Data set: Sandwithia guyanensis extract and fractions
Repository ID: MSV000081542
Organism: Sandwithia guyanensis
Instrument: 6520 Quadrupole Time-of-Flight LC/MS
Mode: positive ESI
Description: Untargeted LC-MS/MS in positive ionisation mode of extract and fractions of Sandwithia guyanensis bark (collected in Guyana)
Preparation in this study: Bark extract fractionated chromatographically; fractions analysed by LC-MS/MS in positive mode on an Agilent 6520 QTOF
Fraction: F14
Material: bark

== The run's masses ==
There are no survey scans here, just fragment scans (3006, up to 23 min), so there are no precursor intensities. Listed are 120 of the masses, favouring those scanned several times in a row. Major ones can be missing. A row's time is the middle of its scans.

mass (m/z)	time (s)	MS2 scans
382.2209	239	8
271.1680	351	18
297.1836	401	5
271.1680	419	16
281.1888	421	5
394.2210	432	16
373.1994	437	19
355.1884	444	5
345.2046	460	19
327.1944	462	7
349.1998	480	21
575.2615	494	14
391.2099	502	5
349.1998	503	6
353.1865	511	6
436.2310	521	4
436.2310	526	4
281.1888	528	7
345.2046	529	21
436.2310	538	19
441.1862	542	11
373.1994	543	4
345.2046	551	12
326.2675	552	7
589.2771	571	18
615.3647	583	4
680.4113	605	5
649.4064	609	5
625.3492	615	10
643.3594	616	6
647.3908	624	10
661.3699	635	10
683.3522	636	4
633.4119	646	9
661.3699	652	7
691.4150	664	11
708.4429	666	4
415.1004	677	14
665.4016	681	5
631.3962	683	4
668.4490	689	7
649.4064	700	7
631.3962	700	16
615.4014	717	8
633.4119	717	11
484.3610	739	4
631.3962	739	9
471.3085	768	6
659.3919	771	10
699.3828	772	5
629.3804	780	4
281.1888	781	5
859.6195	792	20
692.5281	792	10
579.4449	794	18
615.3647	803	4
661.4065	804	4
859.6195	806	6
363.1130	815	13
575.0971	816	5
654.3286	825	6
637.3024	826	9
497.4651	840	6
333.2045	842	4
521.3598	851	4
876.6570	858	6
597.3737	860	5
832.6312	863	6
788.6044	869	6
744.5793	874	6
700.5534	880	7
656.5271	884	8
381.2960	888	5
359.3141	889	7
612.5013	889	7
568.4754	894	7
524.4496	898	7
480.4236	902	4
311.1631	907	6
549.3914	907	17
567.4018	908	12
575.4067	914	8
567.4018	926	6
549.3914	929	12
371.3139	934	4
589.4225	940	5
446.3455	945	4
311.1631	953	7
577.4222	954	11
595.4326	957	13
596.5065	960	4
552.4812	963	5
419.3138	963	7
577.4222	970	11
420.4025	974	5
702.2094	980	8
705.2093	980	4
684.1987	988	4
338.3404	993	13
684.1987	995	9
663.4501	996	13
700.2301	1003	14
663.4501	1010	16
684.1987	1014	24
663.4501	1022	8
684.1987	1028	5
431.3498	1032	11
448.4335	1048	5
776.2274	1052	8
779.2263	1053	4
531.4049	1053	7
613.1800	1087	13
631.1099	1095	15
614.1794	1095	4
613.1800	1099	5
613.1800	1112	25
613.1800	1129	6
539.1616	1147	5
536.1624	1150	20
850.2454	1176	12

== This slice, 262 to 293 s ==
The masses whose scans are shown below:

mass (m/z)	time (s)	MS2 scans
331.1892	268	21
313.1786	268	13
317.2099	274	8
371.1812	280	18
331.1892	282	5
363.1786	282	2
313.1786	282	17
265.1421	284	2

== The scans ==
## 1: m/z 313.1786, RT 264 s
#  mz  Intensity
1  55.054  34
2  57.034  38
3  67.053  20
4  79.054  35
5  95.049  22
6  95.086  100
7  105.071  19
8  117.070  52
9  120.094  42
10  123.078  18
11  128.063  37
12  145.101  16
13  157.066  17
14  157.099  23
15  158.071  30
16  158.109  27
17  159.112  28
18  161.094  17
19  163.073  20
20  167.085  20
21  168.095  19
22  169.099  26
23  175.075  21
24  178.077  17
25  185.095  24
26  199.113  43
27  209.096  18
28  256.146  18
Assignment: Composition C20H25O3+; not identified further. (p = 0.97).
Annotated peaks:
  256.146: C17H20O2+•
  209.096: C15H13O+
  185.095: C13H13O+
  178.077: C14H10+•
  175.075: C11H11O2+
  167.085: C13H11+
  158.109: C12H14+•
  157.066: C11H9O+
  145.101: C11H13+
  128.063: C10H8+•
  120.094: C9H12+•
  117.070: C9H9+
  105.071: C8H9+
  95.086: C7H11+
  95.049: C6H7O+
  79.054: C6H7+
  57.034: C3H5O+
  55.054: C4H7+

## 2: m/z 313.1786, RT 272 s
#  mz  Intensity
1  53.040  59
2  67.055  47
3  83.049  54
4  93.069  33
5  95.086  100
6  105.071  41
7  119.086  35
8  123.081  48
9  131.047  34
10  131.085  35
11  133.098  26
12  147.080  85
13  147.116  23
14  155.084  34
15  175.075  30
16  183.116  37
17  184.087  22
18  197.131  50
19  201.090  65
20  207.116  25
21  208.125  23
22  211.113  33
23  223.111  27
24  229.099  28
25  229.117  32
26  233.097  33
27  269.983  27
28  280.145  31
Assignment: Composition C20H25O3+; not identified further. (p = 0.94).
Annotated peaks:
  280.145: C19H20O2+•
  233.097: C17H13O+
  223.111: C16H15O+ loss of C4H10O2
  211.113: C15H15O+
  208.125: C16H16+•
  183.116: C14H15+
  175.075: C11H11O2+
  147.116: C11H15+
  147.080: C10H11O+
  131.085: C10H11+
  123.081: C8H11O+
  119.086: C9H11+
  105.071: C8H9+
  95.086: C7H11+
  93.069: C7H9+
  83.049: C5H7O+
  67.055: C5H7+
  53.040: C4H5+

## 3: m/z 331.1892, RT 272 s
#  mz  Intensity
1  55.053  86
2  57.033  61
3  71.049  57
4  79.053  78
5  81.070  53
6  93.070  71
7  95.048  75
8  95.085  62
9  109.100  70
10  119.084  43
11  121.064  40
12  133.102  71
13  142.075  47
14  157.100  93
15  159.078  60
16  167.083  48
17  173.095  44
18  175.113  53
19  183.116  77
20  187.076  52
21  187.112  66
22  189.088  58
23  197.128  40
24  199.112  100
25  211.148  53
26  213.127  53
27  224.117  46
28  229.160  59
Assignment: Composition C20H27O4+; not identified further. (p = 0.97).
Annotated peaks:
  229.160: C16H21O+
  213.127: C15H17O+
  211.148: C16H19+
  199.112: C14H15O+
  187.112: C13H15O+
  187.076: C12H11O2+
  173.095: C12H13O+
  95.085: C7H11+
  95.048: C6H7O+
  93.070: C7H9+
  81.070: C6H9+
  79.053: C6H7+
  71.049: C4H7O+
  57.033: C3H5O+
  55.053: C4H7+

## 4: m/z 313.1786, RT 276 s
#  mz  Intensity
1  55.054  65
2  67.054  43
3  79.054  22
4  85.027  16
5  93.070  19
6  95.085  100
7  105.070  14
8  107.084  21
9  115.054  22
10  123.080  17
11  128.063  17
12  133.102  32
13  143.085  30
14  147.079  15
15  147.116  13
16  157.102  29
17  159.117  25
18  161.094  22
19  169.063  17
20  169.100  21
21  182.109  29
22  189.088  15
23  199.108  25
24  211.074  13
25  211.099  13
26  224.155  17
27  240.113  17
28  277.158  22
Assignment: Composition C20H25O3+; not identified further. (p = 0.91).
Annotated peaks:
  277.158: C20H21O+ loss of 2 H2O
  224.155: C17H20+•
  182.109: C14H14+•
  159.117: C12H15+
  157.102: C12H13+
  143.085: C11H11+
  133.102: C10H13+
  128.063: C10H8+•
  123.080: C8H11O+
  115.054: C9H7+
  105.070: C8H9+
  95.085: C7H11+
  93.070: C7H9+
  79.054: C6H7+
  67.054: C5H7+
  55.054: C4H7+

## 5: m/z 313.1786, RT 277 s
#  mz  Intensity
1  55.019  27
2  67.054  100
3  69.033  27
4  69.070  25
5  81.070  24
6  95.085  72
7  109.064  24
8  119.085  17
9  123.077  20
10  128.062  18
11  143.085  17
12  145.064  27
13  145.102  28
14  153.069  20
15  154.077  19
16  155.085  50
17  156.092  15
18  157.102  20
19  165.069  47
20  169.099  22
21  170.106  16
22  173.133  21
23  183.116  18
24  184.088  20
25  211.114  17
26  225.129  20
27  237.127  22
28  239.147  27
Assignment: Composition C20H25O3+; not identified further. (p = 0.99).
Annotated peaks:
  237.127: C17H17O+ loss of C3H8O2
  184.088: C13H12O+•
  173.133: C13H17+
  157.102: C12H13+
  155.085: C12H11+
  154.077: C12H10+•
  143.085: C11H11+
  128.062: C10H8+•
  119.085: C9H11+
  109.064: C7H9O+
  95.085: C7H11+
  81.070: C6H9+
  69.070: C5H9+
  69.033: C4H5O+
  67.054: C5H7+

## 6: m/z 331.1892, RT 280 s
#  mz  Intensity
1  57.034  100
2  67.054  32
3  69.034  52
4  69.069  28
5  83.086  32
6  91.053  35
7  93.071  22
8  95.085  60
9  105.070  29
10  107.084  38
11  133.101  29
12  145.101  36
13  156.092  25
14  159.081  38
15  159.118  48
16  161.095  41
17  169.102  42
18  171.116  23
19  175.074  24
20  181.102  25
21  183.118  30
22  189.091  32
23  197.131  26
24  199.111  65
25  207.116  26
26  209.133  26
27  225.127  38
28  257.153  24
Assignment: Composition C20H27O4+; not identified further. (p = 0.98).
Annotated peaks:
  257.153: C17H21O2+ loss of C3H6O2
  225.127: C16H17O+
  209.133: C16H17+
  189.091: C12H13O2+
  181.102: C14H13+
  171.116: C13H15+
  169.102: C13H13+
  159.081: C11H11O+
  145.101: C11H13+
  133.101: C10H13+
  105.070: C8H9+
  95.085: C7H11+
  93.071: C7H9+
  83.086: C6H11+
  69.069: C5H9+
  69.034: C4H5O+
  67.054: C5H7+
  57.034: C3H5O+

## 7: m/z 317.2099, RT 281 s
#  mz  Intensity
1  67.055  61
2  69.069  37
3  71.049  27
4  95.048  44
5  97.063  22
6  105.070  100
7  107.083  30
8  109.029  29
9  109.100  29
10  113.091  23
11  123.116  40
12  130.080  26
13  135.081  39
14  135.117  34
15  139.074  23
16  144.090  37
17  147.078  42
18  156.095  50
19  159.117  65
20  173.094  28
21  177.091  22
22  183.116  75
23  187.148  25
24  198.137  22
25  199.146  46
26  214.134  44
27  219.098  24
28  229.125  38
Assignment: Composition C20H29O3+; not identified further.

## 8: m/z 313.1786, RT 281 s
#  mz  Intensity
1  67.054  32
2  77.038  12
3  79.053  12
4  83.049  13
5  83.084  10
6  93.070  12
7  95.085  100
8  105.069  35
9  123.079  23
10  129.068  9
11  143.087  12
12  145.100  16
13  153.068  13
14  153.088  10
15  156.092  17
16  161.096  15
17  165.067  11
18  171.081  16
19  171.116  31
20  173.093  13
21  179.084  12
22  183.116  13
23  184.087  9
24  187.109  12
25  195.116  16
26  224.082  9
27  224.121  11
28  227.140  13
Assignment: Composition C20H25O3+; not identified further. (p = 0.94).
Annotated peaks:
  171.116: C13H15+
  171.081: C12H11O+
  161.096: C11H13O+
  105.069: C8H9+
  95.085: C7H11+
  93.070: C7H9+
  83.049: C5H7O+
  67.054: C5H7+

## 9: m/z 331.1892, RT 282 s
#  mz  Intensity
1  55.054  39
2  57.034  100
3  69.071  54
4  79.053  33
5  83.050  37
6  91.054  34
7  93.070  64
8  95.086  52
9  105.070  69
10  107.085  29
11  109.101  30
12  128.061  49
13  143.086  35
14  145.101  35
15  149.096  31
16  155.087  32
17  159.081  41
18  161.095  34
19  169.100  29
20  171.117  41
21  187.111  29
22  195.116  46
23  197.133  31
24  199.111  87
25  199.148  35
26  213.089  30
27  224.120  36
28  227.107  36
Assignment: Composition C20H27O4+; not identified further. (p = 0.99).
Annotated peaks:
  227.107: C15H15O2+
  224.120: C16H16O+•
  199.148: C15H19+
  199.111: C14H15O+
  197.133: C15H17+
  195.116: C15H15+
  187.111: C13H15O+
  171.117: C13H15+
  159.081: C11H11O+
  149.096: C10H13O+
  145.101: C11H13+
  143.086: C11H11+
  128.061: C10H8+•
  109.101: C8H13+
  107.085: C8H11+
  105.070: C8H9+
  95.086: C7H11+
  93.070: C7H9+
  91.054: C7H7+
  83.050: C5H7O+
  69.071: C5H9+
  57.034: C3H5O+
  55.054: C4H7+

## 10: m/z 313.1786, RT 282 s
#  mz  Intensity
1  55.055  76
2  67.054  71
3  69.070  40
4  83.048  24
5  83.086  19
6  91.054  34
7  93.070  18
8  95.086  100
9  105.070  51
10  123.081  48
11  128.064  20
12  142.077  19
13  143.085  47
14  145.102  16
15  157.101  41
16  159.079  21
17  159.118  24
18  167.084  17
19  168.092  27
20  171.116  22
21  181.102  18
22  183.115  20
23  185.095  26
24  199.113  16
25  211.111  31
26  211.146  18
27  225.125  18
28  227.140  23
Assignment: Composition C20H25O3+; not identified further. (p = 0.96).
Annotated peaks:
  211.111: C15H15O+
  159.118: C12H15+
  157.101: C12H13+
  145.102: C11H13+
  143.085: C11H11+
  142.077: C11H10+•
  123.081: C8H11O+
  105.070: C8H9+
  95.086: C7H11+
  93.070: C7H9+
  91.054: C7H7+
  83.086: C6H11+
  69.070: C5H9+
  67.054: C5H7+
  55.055: C4H7+

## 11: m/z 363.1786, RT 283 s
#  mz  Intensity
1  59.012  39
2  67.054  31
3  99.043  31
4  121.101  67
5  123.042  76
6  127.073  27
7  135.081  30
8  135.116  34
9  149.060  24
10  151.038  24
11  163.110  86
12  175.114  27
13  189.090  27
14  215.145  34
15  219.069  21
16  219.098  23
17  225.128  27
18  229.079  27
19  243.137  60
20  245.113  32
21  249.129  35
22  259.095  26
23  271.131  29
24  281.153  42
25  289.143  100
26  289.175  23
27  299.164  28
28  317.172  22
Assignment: Composition C20H27O6+; not identified further.

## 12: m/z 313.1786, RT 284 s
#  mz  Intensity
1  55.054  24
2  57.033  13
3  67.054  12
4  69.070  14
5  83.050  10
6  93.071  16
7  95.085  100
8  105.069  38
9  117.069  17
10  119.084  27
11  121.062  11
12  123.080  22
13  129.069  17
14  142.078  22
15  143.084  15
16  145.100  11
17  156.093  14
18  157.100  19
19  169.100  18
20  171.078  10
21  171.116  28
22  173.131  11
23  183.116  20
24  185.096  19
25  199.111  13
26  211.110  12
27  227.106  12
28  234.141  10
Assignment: Composition C20H25O3+; not identified further. (p = 1.00).
Annotated peaks:
  234.141: C18H18+•
  227.106: C15H15O2+ loss of C5H10O
  185.096: C13H13O+
  171.116: C13H15+
  169.100: C13H13+
  156.093: C12H12+•
  145.100: C11H13+
  142.078: C11H10+•
  123.080: C8H11O+
  105.069: C8H9+
  95.085: C7H11+
  83.050: C5H7O+
  69.070: C5H9+
  67.054: C5H7+
  57.033: C3H5O+
  55.054: C4H7+

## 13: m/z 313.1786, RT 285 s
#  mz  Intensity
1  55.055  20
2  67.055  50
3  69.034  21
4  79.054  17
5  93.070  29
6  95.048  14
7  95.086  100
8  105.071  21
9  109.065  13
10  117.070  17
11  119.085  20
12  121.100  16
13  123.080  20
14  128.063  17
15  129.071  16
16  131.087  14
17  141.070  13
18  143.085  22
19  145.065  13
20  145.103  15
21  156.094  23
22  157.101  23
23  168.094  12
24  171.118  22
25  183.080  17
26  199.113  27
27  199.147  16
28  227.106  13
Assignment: Composition C20H25O3+; not identified further. (p = 0.99).
Annotated peaks:
  199.113: C14H15O+
  183.080: C13H11O+
  171.118: C13H15+
  168.094: C13H12+•
  157.101: C12H13+
  156.094: C12H12+•
  145.065: C10H9O+
  143.085: C11H11+
  141.070: C11H9+
  129.071: C10H9+
  128.063: C10H8+•
  123.080: C8H11O+
  119.085: C9H11+
  117.070: C9H9+
  109.065: C7H9O+
  105.071: C8H9+
  95.086: C7H11+
  93.070: C7H9+
  79.054: C6H7+
  69.034: C4H5O+
  67.055: C5H7+
  55.055: C4H7+

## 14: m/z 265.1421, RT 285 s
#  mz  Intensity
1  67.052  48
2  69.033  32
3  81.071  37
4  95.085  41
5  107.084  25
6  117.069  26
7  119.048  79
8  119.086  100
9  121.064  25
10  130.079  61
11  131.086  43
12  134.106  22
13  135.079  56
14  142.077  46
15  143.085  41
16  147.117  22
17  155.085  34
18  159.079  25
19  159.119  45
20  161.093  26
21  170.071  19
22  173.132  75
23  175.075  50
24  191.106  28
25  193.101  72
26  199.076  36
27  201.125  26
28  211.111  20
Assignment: Composition C15H21O4+; not identified further. (p = 1.00).
Annotated peaks:
  211.111: C15H15O+ loss of 3 H2O
  199.076: C13H11O2+
  193.101: C15H13+
  175.075: C11H11O2+ loss of C4H10O2
  173.132: C13H17+ loss of C2H4O4
  155.085: C12H11+
  147.117: C11H15+
  143.085: C11H11+
  142.077: C11H10+•
  131.086: C10H11+
  130.079: C10H10+•
  121.064: C8H9O+
  119.086: C9H11+
  119.048: C8H7O+
  117.069: C9H9+
  95.085: C7H11+
  69.033: C4H5O+

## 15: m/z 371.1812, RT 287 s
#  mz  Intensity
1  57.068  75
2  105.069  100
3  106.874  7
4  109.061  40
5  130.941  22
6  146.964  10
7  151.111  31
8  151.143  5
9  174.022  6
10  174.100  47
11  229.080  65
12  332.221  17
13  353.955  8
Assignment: Ion formula probably C20H28NaO5+. This scan alone may not settle the call.

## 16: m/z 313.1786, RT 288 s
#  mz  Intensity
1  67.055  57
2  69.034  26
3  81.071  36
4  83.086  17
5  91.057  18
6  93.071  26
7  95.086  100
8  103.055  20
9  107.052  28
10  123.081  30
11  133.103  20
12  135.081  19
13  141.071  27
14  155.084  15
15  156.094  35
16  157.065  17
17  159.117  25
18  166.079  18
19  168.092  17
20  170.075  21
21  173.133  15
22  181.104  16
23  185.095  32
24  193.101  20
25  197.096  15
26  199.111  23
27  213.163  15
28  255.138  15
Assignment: Composition C20H25O3+; not identified further. (p = 0.99).
Annotated peaks:
  255.138: C17H19O2+ loss of C3H6O
  197.096: C14H13O+
  193.101: C15H13+
  185.095: C13H13O+
  173.133: C13H17+
  159.117: C12H15+
  157.065: C11H9O+
  156.094: C12H12+•
  141.071: C11H9+
  135.081: C9H11O+
  123.081: C8H11O+
  103.055: C8H7+
  95.086: C7H11+
  93.071: C7H9+
  83.086: C6H11+
  81.071: C6H9+
  69.034: C4H5O+
  67.055: C5H7+

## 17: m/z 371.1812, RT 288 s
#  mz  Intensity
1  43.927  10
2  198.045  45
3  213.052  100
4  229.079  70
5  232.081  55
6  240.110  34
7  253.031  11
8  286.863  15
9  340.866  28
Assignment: Ion formula probably C20H28NaO5+.

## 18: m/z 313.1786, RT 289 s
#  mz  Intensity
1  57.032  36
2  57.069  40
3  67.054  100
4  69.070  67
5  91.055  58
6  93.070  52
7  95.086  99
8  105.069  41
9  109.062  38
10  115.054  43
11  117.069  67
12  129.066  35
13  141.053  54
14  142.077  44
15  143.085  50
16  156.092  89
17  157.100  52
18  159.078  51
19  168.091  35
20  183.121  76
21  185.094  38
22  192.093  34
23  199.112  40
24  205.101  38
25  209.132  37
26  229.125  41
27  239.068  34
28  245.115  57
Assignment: Composition C20H25O3+; not identified further.

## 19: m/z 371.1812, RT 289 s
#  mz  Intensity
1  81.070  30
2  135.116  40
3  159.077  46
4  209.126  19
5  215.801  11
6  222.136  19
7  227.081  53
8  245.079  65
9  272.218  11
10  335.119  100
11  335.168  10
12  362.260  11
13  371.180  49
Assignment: Ion formula probably C20H28NaO5+. This scan alone may not settle the call.

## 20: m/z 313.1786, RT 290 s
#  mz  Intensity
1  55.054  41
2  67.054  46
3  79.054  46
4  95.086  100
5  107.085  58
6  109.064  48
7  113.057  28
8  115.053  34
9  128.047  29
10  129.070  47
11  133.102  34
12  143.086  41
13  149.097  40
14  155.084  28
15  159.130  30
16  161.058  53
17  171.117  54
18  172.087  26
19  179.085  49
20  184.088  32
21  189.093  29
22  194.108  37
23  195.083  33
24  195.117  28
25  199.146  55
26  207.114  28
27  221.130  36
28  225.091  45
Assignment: Composition C20H25O3+; not identified further. (p = 0.95).
Annotated peaks:
  225.091: C15H13O2+ loss of C5H12O
  195.117: C15H15+
  184.088: C13H12O+•
  179.085: C14H11+
  171.117: C13H15+
  143.086: C11H11+
  133.102: C10H13+
  129.070: C10H9+
  115.053: C9H7+
  109.064: C7H9O+
  107.085: C8H11+
  95.086: C7H11+
  79.054: C6H7+
  67.054: C5H7+
  55.054: C4H7+

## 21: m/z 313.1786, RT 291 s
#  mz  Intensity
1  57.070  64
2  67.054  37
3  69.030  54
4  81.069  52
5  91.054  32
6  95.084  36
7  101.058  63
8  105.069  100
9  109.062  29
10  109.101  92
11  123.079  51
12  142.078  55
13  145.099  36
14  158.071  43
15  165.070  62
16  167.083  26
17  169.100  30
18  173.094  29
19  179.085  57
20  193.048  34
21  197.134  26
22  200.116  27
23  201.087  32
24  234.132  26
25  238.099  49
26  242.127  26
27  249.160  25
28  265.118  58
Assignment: C20H25O3+; most likely C20H24O3 as [M+H]+. No structure assigned.

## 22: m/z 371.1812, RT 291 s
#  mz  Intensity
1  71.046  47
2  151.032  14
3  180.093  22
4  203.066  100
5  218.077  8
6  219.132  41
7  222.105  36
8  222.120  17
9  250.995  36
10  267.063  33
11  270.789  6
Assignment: Ion formula probably C20H28NaO5+. This scan alone may not settle the call. Some main peaks are unassigned, so the spectrum may be mixed.

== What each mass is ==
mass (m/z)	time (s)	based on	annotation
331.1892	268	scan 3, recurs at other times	C20H27O4+ (perhaps background, or a peak's tail)
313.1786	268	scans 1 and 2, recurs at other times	C20H25O3+ (perhaps background, or a peak's tail)
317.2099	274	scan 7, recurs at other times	probably C20H29O3+ (perhaps background, or a peak's tail)
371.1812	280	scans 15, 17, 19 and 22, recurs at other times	tentatively C20H28NaO5+ (perhaps background, or a peak's tail)
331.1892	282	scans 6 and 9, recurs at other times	C20H27O4+ (perhaps background, or a peak's tail)
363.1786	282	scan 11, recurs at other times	probably C20H27O6+ (perhaps background, or a peak's tail)
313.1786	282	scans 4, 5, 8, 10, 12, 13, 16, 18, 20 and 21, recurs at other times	probably C20H24O3 [M+H]+ (perhaps background, or a peak's tail)
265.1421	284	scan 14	C15H21O4+